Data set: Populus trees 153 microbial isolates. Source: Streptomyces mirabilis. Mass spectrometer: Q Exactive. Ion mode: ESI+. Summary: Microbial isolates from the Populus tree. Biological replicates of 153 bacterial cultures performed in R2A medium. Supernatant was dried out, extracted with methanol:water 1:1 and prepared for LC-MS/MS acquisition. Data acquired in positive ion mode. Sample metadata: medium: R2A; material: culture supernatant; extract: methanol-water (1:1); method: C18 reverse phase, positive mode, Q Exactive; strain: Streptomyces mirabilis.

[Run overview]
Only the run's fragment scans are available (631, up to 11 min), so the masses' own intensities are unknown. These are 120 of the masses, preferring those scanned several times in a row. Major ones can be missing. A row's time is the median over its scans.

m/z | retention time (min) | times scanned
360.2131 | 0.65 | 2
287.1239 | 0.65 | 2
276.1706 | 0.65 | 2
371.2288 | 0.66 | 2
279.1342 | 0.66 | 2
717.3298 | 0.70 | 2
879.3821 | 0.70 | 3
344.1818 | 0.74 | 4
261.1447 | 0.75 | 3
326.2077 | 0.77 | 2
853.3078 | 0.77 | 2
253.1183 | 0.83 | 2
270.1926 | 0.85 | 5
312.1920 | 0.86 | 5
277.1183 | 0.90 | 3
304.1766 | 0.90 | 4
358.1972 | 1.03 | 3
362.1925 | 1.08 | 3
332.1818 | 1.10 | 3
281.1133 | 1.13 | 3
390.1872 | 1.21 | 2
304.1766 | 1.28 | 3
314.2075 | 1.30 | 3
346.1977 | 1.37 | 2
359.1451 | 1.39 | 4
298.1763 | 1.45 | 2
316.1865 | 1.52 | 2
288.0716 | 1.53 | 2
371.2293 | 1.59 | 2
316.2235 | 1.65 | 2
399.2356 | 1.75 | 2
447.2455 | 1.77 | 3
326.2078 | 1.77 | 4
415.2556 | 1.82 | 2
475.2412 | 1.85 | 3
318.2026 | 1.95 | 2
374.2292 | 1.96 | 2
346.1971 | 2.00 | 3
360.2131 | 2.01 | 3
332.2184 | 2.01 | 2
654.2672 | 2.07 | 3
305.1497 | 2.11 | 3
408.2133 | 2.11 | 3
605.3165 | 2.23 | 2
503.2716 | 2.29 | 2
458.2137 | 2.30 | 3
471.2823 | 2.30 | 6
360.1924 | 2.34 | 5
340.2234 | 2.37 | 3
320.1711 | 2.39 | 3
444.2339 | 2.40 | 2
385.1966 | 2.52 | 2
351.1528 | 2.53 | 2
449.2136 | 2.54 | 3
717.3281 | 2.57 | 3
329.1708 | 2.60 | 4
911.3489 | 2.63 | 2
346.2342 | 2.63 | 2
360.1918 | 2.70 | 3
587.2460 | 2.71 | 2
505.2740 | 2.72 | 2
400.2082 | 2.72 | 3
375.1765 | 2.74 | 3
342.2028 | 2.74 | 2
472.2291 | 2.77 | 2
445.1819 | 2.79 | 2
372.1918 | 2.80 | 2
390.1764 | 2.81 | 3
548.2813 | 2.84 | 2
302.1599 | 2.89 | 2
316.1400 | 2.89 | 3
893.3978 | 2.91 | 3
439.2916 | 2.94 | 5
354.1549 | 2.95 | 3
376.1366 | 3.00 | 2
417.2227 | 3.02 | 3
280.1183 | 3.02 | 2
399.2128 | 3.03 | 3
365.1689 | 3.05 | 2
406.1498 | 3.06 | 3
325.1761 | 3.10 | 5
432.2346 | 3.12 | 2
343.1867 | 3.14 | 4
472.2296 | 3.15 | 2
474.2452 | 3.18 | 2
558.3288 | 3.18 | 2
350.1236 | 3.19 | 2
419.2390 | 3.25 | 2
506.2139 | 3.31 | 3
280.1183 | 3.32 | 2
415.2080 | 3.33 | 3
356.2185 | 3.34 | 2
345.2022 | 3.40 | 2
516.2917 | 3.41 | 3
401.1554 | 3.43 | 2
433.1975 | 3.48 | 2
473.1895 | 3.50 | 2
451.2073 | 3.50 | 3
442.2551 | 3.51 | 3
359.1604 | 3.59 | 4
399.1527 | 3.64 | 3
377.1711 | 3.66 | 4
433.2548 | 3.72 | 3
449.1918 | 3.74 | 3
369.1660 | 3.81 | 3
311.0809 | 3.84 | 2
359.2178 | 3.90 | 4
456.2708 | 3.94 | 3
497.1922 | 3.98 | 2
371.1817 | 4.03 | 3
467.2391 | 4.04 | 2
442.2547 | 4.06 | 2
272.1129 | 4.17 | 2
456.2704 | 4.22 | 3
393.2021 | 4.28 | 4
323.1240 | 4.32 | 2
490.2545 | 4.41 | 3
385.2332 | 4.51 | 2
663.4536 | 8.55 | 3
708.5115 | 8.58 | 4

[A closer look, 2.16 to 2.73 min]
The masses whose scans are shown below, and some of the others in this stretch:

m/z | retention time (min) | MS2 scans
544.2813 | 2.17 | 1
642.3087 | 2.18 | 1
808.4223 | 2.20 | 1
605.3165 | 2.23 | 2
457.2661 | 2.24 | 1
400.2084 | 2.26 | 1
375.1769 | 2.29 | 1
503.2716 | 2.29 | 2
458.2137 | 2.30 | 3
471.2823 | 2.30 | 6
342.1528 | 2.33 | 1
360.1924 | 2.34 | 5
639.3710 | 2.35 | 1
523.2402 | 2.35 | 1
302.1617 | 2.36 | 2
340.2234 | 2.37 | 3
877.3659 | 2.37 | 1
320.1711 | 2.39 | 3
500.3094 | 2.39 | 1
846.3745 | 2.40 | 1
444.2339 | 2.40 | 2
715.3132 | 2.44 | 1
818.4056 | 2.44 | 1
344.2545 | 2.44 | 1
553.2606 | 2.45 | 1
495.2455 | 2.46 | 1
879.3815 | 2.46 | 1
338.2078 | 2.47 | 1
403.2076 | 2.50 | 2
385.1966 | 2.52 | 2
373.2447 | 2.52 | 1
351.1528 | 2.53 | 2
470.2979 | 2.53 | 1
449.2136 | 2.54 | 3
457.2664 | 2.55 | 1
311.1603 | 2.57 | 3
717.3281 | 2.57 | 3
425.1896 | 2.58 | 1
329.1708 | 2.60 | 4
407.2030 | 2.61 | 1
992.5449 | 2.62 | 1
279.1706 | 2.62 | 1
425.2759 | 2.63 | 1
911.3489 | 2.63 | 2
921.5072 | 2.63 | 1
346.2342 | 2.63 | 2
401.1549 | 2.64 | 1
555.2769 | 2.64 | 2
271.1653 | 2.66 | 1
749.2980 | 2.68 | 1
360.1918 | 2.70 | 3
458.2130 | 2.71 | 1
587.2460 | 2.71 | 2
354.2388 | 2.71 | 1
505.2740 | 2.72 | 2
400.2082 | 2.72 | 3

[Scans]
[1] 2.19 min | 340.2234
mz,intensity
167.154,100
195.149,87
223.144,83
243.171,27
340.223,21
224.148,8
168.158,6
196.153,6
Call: Ion formula probably C17H30N3O4+. Estimated probability 0.78.
Peak formulas, by exact mass: 167.154 = C10H19N2+; 195.149 = C11H19N2O+; 223.144 = C12H19N2O2+; 243.171 = C12H23N2O3+ loss of C5H7NO; 340.223 = precursor

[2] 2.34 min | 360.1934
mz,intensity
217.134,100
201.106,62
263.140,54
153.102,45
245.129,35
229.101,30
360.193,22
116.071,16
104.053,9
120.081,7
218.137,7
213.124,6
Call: Ion formula probably C19H26N3O4+. This scan alone may not settle the call. Estimated probability 0.66.
Structure candidates for C19H25N3O4 [M+H]+, most likely first: 0.28 Pro-Phe-Pro, O=C(NC(Cc1ccccc1)C(=O)N1CCCC1C(=O)O)C1CCCN1; 0.72 none of these
Peak formulas, by exact mass: 116.071 = C5H10NO2+; 120.081 = C8H10N+; 153.102 = C8H13N2O+; 213.124 = C10H17N2O3+; 217.134 = C13H17N2O+; 229.101 = C18H13+; 245.129 = C14H17N2O2+; 263.140 = C14H19N2O3+ loss of C5H7NO; 360.193 = precursor

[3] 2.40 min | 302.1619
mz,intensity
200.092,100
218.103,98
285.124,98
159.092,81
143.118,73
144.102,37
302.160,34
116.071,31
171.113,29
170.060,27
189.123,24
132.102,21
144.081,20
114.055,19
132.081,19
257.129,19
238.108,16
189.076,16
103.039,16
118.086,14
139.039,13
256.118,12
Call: Small ions: 171.113 C8H15N2O2+, 159.092 C10H11N2+, 144.102 C7H14NO2+, 144.081 C10H10N+, 143.118 C7H15N2O+, 132.102 C6H14NO2+, 132.081 C9H10N+, 118.086 C5H12NO2+, 116.071 C5H10NO2+, 114.055 C5H8NO2+. Possible markers: 159.092 (tryptophan immonium).

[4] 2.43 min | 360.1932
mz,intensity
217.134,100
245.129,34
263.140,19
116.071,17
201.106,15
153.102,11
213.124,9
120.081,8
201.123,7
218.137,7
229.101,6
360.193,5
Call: Likely Pro-Phe-Pro, O=C(NC(Cc1ccccc1)C(=O)N1CCCC1C(=O)O)C1CCCN1 or a close isomer (C19H25N3O4, [M+H]+). Estimated probability 0.73.
Peak formulas, by exact mass: 116.071 = C5H10NO2+; 120.081 = C8H10N+; 153.102 = C8H13N2O+; 201.123 = C9H17N2O3+; 213.124 = C10H17N2O3+; 217.134 = C13H17N2O+; 229.101 = C18H13+; 245.129 = C14H17N2O2+; 263.140 = C14H19N2O3+ loss of C5H7NO; 360.193 = precursor

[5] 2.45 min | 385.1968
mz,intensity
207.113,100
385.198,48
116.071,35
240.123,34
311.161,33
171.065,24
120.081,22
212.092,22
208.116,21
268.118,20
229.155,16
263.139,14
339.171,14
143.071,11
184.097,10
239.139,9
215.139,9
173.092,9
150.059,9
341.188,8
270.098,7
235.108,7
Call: Ion formula probably C18H29N2O7+. Estimated probability 0.54.
Peak formulas, by exact mass: 116.071 = C5H10NO2+; 120.081 = C8H10N+; 143.071 = C7H11O3+; 171.065 = C8H11O4+; 173.092 = C7H13N2O3+; 184.097 = C9H14NO3+; 207.113 = C11H15N2O2+; 212.092 = C10H14NO4+; 215.139 = C10H19N2O3+; 229.155 = C11H21N2O3+; 235.108 = C12H15N2O3+; 239.139 = C12H19N2O3+; 240.123 = C12H18NO4+; 263.139 = C14H19N2O3+; 268.118 = C13H18NO5+; 270.098 = C12H16NO6+; 311.161 = C15H23N2O5+ loss of C3H6O2; 385.198 = precursor

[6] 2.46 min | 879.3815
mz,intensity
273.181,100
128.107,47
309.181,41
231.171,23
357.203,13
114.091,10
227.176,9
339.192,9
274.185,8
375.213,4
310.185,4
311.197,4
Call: Small ions: 128.107 C7H14NO+, 114.091 C6H12NO+.

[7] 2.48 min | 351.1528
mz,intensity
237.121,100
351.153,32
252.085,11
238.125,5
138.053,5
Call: Likely formula C15H24N2O6 ([M+Na]+, ion C15H24N2NaO6+). Estimated probability 0.99.
Peak formulas, by exact mass: 138.053 = C5H9NNaO2+; 237.121 = C10H18N2NaO3+; 252.085 = C10H15NNaO5+ loss of C5H9NO; 351.153 = precursor

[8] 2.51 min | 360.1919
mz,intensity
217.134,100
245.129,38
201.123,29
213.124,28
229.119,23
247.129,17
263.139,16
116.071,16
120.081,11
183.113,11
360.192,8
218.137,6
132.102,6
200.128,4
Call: Reads as calcium adduct ion (CaC15H32N2O5+). Estimated probability 0.52.

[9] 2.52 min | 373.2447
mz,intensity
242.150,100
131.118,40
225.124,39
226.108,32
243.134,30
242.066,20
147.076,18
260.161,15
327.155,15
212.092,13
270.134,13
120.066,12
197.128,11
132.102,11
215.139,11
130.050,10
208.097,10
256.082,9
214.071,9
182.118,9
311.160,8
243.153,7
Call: Likely formula C17H32N4O5 ([M+H]+, ion C17H33N4O5+). Estimated probability 0.99.
Peak formulas, by exact mass: 120.066 = C4H10NO3+; 130.050 = C5H8NO3+; 131.118 = C6H15N2O+; 132.102 = C6H14NO2+; 147.076 = C5H11N2O3+; 182.118 = C10H16NO2+; 197.128 = C10H17N2O2+; 212.092 = C10H14NO4+; 214.071 = C9H12NO5+; 215.139 = C10H19N2O3+; 225.124 = C11H17N2O3+; 226.108 = C11H16NO4+; 242.150 = C11H20N3O3+; 243.134 = C11H19N2O4+; 260.161 = C11H22N3O4+; 270.134 = C13H20NO5+

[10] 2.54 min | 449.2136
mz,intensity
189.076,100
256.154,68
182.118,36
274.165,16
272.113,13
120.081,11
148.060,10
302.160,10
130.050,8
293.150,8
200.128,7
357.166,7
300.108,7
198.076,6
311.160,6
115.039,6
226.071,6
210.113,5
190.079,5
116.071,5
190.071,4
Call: Ion formula probably C19H33N2O10+. Estimated probability 0.75.
Peak formulas, by exact mass: 115.039 = C5H7O3+; 116.071 = C5H10NO2+; 120.081 = C8H10N+; 130.050 = C5H8NO3+; 148.060 = C5H10NO4+; 182.118 = C10H16NO2+; 189.076 = C8H13O5+; 190.071 = C7H12NO5+; 198.076 = C9H12NO4+; 200.128 = C10H18NO3+; 210.113 = C11H16NO3+; 226.071 = C10H12NO5+; 256.154 = C13H22NO4+; 272.113 = C12H18NO6+; 274.165 = C13H24NO5+; 300.108 = C13H18NO7+; 302.160 = C14H24NO6+; 311.160 = C15H23N2O5+; 357.166 = C16H25N2O7+ loss of C3H8O3

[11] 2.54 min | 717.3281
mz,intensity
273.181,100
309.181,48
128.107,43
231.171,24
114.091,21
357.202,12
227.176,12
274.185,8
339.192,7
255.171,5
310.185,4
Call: Small ions: 128.107 C7H14NO+, 114.091 C6H12NO+.

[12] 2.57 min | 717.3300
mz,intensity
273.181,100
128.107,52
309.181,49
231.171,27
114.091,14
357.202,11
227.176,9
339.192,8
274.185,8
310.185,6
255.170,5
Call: Small ions: 128.107 C7H14NO+, 114.091 C6H12NO+.

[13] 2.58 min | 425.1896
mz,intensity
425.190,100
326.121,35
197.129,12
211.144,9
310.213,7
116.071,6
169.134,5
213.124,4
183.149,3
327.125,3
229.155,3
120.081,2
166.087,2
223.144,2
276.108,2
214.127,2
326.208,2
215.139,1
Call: Likely formula C18H30N2O8 ([M+Na]+, ion C18H30N2NaO8+). Estimated probability 0.91. Class: Carboxylic acids and derivatives. This ion alone may not settle the call.
Peak formulas, by exact mass: 116.071 = C5H10NO2+; 120.081 = C8H10N+; 166.087 = C9H12NO2+; 169.134 = C9H17N2O+; 183.149 = C10H19N2O+; 197.129 = C10H17N2O2+; 211.144 = C11H19N2O2+; 213.124 = C10H17N2O3+; 215.139 = C10H19N2O3+; 223.144 = C12H19N2O2+; 229.155 = C11H21N2O3+; 276.108 = C11H18NO7+; 326.121 = C13H21NNaO7+ loss of C5H9NO; 425.190 = precursor

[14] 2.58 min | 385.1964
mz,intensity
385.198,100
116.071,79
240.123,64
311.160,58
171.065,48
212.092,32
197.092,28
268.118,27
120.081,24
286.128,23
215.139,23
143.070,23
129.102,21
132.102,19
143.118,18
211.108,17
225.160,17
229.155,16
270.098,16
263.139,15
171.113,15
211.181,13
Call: Likely formula C18H28N2O7 ([M+H]+, ion C18H29N2O7+). Estimated probability 0.85.
Peak formulas, by exact mass: 116.071 = C5H10NO2+; 120.081 = C8H10N+; 129.102 = C6H13N2O+; 132.102 = C6H14NO2+; 143.070 = C7H11O3+; 143.118 = C7H15N2O+; 171.065 = C8H11O4+; 171.113 = C8H15N2O2+; 197.092 = C9H13N2O3+; 211.108 = C10H15N2O3+; 211.181 = C12H23N2O+; 212.092 = C10H14NO4+; 215.139 = C10H19N2O3+; 225.160 = C12H21N2O2+; 229.155 = C11H21N2O3+; 240.123 = C12H18NO4+; 263.139 = C14H19N2O3+; 268.118 = C13H18NO5+; 270.098 = C12H16NO6+; 286.128 = C13H20NO6+ loss of C5H9NO; 311.160 = C15H23N2O5+ loss of C3H6O2; 385.198 = precursor

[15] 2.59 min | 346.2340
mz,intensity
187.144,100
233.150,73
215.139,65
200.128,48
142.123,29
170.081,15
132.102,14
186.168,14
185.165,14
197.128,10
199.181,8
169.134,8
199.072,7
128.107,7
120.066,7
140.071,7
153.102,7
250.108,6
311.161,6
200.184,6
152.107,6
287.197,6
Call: Tentatively Thr-Leu-Ile, CCC(C)C(NC(=O)C(CC(C)C)NC(=O)C(N)C(C)O)C(=O)O or a related isomer (C16H31N3O5, [M+H]+). Estimated probability 0.50.
Peak formulas, by exact mass: 120.066 = C4H10NO3+; 128.107 = C7H14NO+; 132.102 = C6H14NO2+; 140.071 = C7H10NO2+; 142.123 = C8H16NO+; 152.107 = C9H14NO+; 153.102 = C8H13N2O+; 169.134 = C9H17N2O+; 170.081 = C8H12NO3+; 185.165 = C10H21N2O+; 187.144 = C9H19N2O2+; 197.128 = C10H17N2O2+; 199.181 = C11H23N2O+; 200.128 = C10H18NO3+; 215.139 = C10H19N2O3+; 233.150 = C10H21N2O4+; 287.197 = C14H27N2O4+ loss of C2H5NO

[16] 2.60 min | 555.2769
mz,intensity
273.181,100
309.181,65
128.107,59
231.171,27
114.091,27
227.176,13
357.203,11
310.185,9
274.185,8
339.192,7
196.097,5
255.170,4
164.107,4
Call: Mass differences fit C12H20O10 to 231.171. Small ions: 128.107 C7H14NO+, 114.091 C6H12NO+.

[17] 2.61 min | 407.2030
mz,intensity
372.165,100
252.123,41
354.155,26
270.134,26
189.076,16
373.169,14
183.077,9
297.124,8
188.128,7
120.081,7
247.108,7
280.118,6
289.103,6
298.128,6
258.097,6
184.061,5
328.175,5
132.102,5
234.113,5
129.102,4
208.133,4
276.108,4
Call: Ion formula probably C17H31N2O9+. This ion alone may not settle the call. Estimated probability 0.72.
Peak formulas, by exact mass: 120.081 = C8H10N+; 129.102 = C6H13N2O+; 132.102 = C6H14NO2+; 183.077 = C8H11N2O3+; 184.061 = C8H10NO4+; 188.128 = C9H18NO3+; 189.076 = C8H13O5+; 208.133 = C12H18NO2+; 258.097 = C11H16NO6+; 270.134 = C13H20NO5+; 276.108 = C11H18NO7+; 280.118 = C14H18NO5+; 289.103 = C11H17N2O7+; 298.128 = C14H20NO6+; 328.175 = C16H26NO6+ loss of CH5NO3; 354.155 = C17H24NO7+ loss of 2 H2O + NH3; 372.165 = C17H26NO8+ loss of H2O + NH3

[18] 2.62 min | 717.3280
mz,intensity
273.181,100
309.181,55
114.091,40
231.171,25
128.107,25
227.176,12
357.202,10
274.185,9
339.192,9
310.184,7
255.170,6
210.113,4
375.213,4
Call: Small ions: 128.107 C7H14NO+, 114.091 C6H12NO+. Ranked ion formulas (unconfirmed): C42H45N4O7+ 0.08.

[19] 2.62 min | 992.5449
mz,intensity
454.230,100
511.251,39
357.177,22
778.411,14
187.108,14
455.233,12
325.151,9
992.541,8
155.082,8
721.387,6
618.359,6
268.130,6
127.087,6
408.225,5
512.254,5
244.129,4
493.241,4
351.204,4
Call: Small ions: 155.082 C7H11N2O2+, 127.087 C6H11N2O+.

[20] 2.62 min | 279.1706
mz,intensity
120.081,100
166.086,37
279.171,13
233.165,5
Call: Tentatively 2-[[(2S)-2-amino-3-phenylpropanoyl]amino]hexanoic acid, CCCCC(NC(=O)C(N)Cc1ccccc1)C(=O)O or a related isomer (C15H22N2O3, [M+H]+). Estimated probability 0.52.
Peak formulas, by exact mass: 120.081 = C8H10N+; 166.086 = C9H12NO2+; 233.165 = C14H21N2O+ loss of CH2O2; 279.171 = precursor

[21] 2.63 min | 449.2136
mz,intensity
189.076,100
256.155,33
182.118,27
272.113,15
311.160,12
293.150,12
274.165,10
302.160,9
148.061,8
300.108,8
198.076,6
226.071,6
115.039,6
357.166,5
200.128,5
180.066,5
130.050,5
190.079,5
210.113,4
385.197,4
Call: Ion formula probably C19H33N2O10+. This scan alone may not settle the call. Estimated probability 0.72.
Peak formulas, by exact mass: 115.039 = C5H7O3+; 130.050 = C5H8NO3+; 148.061 = C5H10NO4+; 180.066 = C9H10NO3+; 182.118 = C10H16NO2+; 189.076 = C8H13O5+; 198.076 = C9H12NO4+; 200.128 = C10H18NO3+; 210.113 = C11H16NO3+; 226.071 = C10H12NO5+; 256.155 = C13H22NO4+; 272.113 = C12H18NO6+; 274.165 = C13H24NO5+; 300.108 = C13H18NO7+; 302.160 = C14H24NO6+; 311.160 = C15H23N2O5+; 357.166 = C16H25N2O7+ loss of C3H8O3; 385.197 = C18H29N2O7+ loss of CH2O2 + H2O

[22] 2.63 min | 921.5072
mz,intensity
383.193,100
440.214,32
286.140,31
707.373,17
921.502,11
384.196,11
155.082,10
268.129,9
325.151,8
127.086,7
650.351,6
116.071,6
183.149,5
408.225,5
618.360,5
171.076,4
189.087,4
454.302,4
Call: Small ions: 155.082 C7H11N2O2+, 127.086 C6H11N2O+, 116.071 C5H10NO2+.

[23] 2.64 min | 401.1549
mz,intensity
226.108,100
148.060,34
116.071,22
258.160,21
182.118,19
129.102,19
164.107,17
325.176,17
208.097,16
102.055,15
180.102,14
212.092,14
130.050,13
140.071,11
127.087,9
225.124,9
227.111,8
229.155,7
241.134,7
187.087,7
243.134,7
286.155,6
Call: Ion formula probably C17H25N2O9+. Estimated probability 0.72.
Peak formulas, by exact mass: 102.055 = C4H8NO2+; 116.071 = C5H10NO2+; 127.087 = C6H11N2O+; 129.102 = C6H13N2O+; 130.050 = C5H8NO3+; 140.071 = C7H10NO2+; 148.060 = C5H10NO4+; 164.107 = C10H14NO+; 180.102 = C10H14NO2+; 182.118 = C10H16NO2+; 187.087 = C11H11N2O+; 208.097 = C11H14NO3+; 212.092 = C10H14NO4+; 225.124 = C11H17N2O3+; 226.108 = C11H16NO4+; 229.155 = C11H21N2O3+; 241.134 = C15H17N2O+; 243.134 = C11H19N2O4+

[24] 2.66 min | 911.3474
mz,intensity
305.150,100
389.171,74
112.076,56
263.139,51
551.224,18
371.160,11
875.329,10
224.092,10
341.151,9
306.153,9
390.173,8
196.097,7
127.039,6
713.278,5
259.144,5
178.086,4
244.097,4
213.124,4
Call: Mass differences fit 2 H2O to 875.329. Small ions: 127.039 C6H7O3+, 112.076 C6H10NO+.

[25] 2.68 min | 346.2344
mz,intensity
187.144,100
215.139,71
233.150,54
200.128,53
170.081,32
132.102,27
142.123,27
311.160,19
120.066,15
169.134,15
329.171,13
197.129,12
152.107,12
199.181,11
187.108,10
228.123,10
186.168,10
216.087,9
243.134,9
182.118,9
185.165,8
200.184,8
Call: Tentatively Thr-Leu-Ile, CCC(C)C(NC(=O)C(CC(C)C)NC(=O)C(N)C(C)O)C(=O)O or a related isomer (C16H31N3O5, [M+H]+). Estimated probability 0.50.
Peak formulas, by exact mass: 120.066 = C4H10NO3+; 132.102 = C6H14NO2+; 142.123 = C8H16NO+; 152.107 = C9H14NO+; 169.134 = C9H17N2O+; 170.081 = C8H12NO3+; 182.118 = C10H16NO2+; 185.165 = C10H21N2O+; 187.108 = C8H15N2O3+; 187.144 = C9H19N2O2+; 197.129 = C10H17N2O2+; 199.181 = C11H23N2O+; 200.128 = C10H18NO3+; 215.139 = C10H19N2O3+; 216.087 = C9H14NO5+; 228.123 = C11H18NO4+; 233.150 = C10H21N2O4+; 243.134 = C11H19N2O4+

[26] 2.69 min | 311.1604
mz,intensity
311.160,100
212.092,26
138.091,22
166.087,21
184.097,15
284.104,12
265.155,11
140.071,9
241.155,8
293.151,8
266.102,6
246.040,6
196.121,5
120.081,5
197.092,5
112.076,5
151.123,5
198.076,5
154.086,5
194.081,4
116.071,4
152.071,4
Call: Ion formula probably C15H23N2O5+. Estimated probability 0.84.
Peak formulas, by exact mass: 112.076 = C6H10NO+; 116.071 = C5H10NO2+; 120.081 = C8H10N+; 138.091 = C8H12NO+; 140.071 = C7H10NO2+; 151.123 = C9H15N2+; 152.071 = C8H10NO2+; 154.086 = C8H12NO2+; 166.087 = C9H12NO2+; 184.097 = C9H14NO3+; 194.081 = C10H12NO3+; 196.121 = C10H16N2O2+•; 197.092 = C9H13N2O3+; 198.076 = C9H12NO4+; 212.092 = C10H14NO4+ loss of C5H9NO; 241.155 = C12H21N2O3+ loss of C3H2O2; 265.155 = C14H21N2O3+ loss of CH2O2; 266.102 = C13H16NO5+ loss of C2H7N; 293.151 = C15H21N2O4+ loss of H2O; 311.160 = precursor

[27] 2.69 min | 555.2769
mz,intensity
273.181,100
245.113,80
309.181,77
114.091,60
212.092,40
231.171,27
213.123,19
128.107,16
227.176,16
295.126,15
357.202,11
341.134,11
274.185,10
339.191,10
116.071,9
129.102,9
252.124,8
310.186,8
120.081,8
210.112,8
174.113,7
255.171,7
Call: Mass differences fit C12H20O10 to 231.171. Small ions: 174.113 C8H16NO3+, 129.102 C6H13N2O+, 128.107 C7H14NO+, 120.081 C8H10N+, 116.071 C5H10NO2+, 114.091 C6H12NO+.

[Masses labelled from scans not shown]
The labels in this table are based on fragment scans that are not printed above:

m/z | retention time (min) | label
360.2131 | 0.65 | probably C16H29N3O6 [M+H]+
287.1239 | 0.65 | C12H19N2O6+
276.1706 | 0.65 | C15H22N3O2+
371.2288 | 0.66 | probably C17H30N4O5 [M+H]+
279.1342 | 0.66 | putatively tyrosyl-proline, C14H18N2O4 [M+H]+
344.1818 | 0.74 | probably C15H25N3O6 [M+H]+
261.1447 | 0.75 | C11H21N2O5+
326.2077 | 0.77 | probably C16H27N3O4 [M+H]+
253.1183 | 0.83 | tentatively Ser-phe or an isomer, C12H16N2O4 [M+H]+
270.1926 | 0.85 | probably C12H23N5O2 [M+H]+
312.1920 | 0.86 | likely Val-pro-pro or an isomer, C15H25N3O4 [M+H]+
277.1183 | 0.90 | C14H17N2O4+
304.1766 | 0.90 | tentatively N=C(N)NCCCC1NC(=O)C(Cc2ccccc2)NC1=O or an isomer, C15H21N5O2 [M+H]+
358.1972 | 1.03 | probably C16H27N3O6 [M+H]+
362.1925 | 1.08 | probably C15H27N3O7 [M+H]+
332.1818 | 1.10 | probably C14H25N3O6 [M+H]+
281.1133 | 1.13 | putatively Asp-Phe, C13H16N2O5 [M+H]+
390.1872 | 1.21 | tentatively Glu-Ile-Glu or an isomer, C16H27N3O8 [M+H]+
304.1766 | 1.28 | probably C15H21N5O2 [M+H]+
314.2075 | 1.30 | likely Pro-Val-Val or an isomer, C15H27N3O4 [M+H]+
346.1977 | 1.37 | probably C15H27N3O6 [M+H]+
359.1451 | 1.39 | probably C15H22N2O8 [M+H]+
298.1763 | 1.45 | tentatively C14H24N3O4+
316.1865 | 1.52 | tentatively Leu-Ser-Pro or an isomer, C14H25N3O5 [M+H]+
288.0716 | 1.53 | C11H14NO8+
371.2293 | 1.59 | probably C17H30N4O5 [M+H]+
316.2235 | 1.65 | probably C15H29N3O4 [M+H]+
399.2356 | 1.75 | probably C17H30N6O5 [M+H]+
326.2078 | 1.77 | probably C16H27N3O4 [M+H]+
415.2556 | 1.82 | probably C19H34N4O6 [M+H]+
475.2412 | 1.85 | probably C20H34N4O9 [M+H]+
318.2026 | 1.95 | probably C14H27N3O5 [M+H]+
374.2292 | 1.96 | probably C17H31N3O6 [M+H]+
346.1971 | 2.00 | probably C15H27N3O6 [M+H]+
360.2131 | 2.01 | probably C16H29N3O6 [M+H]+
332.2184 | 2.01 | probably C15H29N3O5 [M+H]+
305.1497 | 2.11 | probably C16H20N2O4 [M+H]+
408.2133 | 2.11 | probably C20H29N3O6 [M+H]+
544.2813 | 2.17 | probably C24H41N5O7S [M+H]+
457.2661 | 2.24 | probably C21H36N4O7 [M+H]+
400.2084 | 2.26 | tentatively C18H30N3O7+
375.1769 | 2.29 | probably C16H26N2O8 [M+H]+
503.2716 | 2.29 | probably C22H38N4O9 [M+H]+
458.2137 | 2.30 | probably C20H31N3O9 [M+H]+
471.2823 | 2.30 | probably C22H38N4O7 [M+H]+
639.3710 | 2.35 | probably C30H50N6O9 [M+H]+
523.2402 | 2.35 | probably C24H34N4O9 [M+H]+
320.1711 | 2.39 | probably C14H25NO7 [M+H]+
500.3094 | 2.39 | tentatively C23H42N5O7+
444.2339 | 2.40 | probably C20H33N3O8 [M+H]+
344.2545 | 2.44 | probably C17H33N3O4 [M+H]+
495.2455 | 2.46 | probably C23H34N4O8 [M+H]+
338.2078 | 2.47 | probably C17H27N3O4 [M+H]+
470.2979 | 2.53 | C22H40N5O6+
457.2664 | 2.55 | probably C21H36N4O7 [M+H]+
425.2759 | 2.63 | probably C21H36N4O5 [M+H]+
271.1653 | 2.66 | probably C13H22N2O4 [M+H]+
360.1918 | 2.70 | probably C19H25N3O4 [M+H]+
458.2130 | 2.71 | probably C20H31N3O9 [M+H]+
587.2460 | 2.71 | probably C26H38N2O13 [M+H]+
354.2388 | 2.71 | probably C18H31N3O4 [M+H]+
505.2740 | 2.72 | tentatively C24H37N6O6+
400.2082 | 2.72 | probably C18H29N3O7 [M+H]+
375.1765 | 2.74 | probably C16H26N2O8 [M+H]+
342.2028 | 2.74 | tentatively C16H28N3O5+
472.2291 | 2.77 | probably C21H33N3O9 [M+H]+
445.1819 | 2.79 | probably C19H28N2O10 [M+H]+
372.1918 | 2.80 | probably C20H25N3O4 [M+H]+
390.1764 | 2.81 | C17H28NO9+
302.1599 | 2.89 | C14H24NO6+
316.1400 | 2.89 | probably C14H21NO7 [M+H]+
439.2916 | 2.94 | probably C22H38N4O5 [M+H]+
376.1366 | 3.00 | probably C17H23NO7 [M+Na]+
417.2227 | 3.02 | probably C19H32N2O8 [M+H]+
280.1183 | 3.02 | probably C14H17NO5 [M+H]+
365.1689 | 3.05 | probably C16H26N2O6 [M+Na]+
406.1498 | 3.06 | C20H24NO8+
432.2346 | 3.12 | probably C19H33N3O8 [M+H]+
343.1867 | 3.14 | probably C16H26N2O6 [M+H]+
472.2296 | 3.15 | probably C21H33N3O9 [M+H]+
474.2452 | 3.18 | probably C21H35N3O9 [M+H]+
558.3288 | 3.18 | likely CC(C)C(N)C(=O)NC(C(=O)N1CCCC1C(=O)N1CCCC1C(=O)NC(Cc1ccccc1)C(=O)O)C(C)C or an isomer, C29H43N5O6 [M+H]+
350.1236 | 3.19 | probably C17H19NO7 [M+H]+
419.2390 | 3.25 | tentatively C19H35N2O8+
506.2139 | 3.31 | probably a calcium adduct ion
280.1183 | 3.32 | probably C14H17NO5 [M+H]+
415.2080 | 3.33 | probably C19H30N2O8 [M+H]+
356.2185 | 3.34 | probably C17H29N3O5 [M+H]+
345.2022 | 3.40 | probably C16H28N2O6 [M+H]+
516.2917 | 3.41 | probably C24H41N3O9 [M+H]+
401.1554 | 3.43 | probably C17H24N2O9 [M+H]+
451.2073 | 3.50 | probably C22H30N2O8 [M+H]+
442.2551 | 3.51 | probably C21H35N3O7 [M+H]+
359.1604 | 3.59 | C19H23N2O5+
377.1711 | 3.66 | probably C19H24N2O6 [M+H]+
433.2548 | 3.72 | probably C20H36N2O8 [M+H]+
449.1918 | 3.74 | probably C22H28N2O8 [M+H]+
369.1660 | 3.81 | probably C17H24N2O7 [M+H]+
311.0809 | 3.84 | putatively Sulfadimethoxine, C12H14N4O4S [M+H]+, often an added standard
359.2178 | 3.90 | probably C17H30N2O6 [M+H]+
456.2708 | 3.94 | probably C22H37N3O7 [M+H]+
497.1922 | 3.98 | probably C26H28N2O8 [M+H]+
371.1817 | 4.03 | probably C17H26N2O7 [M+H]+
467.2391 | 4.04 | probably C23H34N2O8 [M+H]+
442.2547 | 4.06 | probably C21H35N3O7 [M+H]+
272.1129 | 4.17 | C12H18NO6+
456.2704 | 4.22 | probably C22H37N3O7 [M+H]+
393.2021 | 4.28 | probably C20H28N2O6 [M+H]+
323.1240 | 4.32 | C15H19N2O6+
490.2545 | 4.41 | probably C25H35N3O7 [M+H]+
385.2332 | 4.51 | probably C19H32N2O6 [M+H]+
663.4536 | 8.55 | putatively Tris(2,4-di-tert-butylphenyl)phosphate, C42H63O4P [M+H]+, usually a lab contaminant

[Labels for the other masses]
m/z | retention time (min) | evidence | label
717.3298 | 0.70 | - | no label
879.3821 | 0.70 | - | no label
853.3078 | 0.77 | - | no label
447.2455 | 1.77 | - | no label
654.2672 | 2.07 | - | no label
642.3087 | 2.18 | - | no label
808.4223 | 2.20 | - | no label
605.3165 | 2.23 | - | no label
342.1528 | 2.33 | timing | probably [M+Na]+ of the molecule that gives 320.1711 (C14H25NO7)
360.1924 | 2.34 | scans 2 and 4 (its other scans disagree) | likely Pro-Phe-Pro or an isomer, C19H25N3O4 [M+H]+
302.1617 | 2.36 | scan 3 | no label
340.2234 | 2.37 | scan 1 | tentatively C17H30N3O4+
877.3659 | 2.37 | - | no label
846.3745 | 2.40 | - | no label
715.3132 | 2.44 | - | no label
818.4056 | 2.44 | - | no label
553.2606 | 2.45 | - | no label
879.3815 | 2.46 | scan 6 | no label
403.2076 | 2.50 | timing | probably [M+H]+ of the molecule that gives 425.1896 (C18H30N2O8)
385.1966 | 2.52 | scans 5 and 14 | probably C18H28N2O7 [M+H]+
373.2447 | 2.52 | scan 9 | probably C17H32N4O5 [M+H]+
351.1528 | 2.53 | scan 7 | probably C15H24N2O6 [M+Na]+
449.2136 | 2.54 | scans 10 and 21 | tentatively C19H33N2O10+
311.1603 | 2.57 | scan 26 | tentatively C15H23N2O5+
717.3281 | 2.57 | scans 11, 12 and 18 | no label
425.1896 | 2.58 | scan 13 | probably C18H30N2O8 [M+Na]+
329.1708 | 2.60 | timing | probably [M+H]+ of the molecule that gives 351.1528 (C15H24N2O6)
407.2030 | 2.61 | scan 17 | tentatively C17H31N2O9+
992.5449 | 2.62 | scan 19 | no label
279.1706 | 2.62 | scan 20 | tentatively 2-[[(2S)-2-amino-3-phenylpropanoyl]amino]hexanoic acid or an isomer, C15H22N2O3 [M+H]+
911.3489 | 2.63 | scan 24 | no label
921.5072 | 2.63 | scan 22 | no label
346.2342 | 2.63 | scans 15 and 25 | tentatively Thr-Leu-Ile or an isomer, C16H31N3O5 [M+H]+
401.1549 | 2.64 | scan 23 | tentatively C17H25N2O9+
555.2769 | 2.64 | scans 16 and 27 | no label
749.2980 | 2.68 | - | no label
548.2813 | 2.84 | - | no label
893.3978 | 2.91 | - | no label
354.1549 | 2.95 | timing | probably [M+H]+ of the molecule that gives 376.1366 (C17H23NO7)
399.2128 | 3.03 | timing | probably [M+H-H2O]+ of the molecule that gives 417.2227 (C19H32N2O8)
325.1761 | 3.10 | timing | probably [M+H-H2O]+ of the molecule that gives 343.1867 (C16H26N2O6)
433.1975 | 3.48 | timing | probably [M+H-H2O]+ of the molecule that gives 451.2073 (C22H30N2O8)
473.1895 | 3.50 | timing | probably [M+Na]+ of the molecule that gives 451.2073 (C22H30N2O8)
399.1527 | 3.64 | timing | probably [M+Na]+ of the molecule that gives 377.1711 (C19H24N2O6)
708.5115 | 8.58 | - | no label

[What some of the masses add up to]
- At 2.39 min, 2 masses probably come from one molecule, C14H25NO7: 320.1711 [M+H]+ and 342.1528 [M+Na]+.
- At 2.53 min, 2 masses probably come from one molecule, C15H24N2O6: 351.1528 [M+Na]+ and 329.1708 [M+H]+.
- At 2.58 min, 2 masses probably come from one molecule, C18H30N2O8: 425.1896 [M+Na]+ and 403.2076 [M+H]+.
- At 3.00 min, 2 masses probably come from one molecule, C17H23NO7: 376.1366 [M+Na]+ and 354.1549 [M+H]+.
- At 3.02 min, 2 masses probably come from one molecule, C19H32N2O8: 417.2227 [M+H]+ and 399.2128 [M+H-H2O]+.
- At 3.14 min, 2 masses probably come from one molecule, C16H26N2O6: 343.1867 [M+H]+ and 325.1761 [M+H-H2O]+.
- At 3.50 min, 3 masses probably come from one molecule, C22H30N2O8: 451.2073 [M+H]+, 473.1895 [M+Na]+ and 433.1975 [M+H-H2O]+.
- At 3.66 min, 2 masses probably come from one molecule, C19H24N2O6: 377.1711 [M+H]+ and 399.1527 [M+Na]+.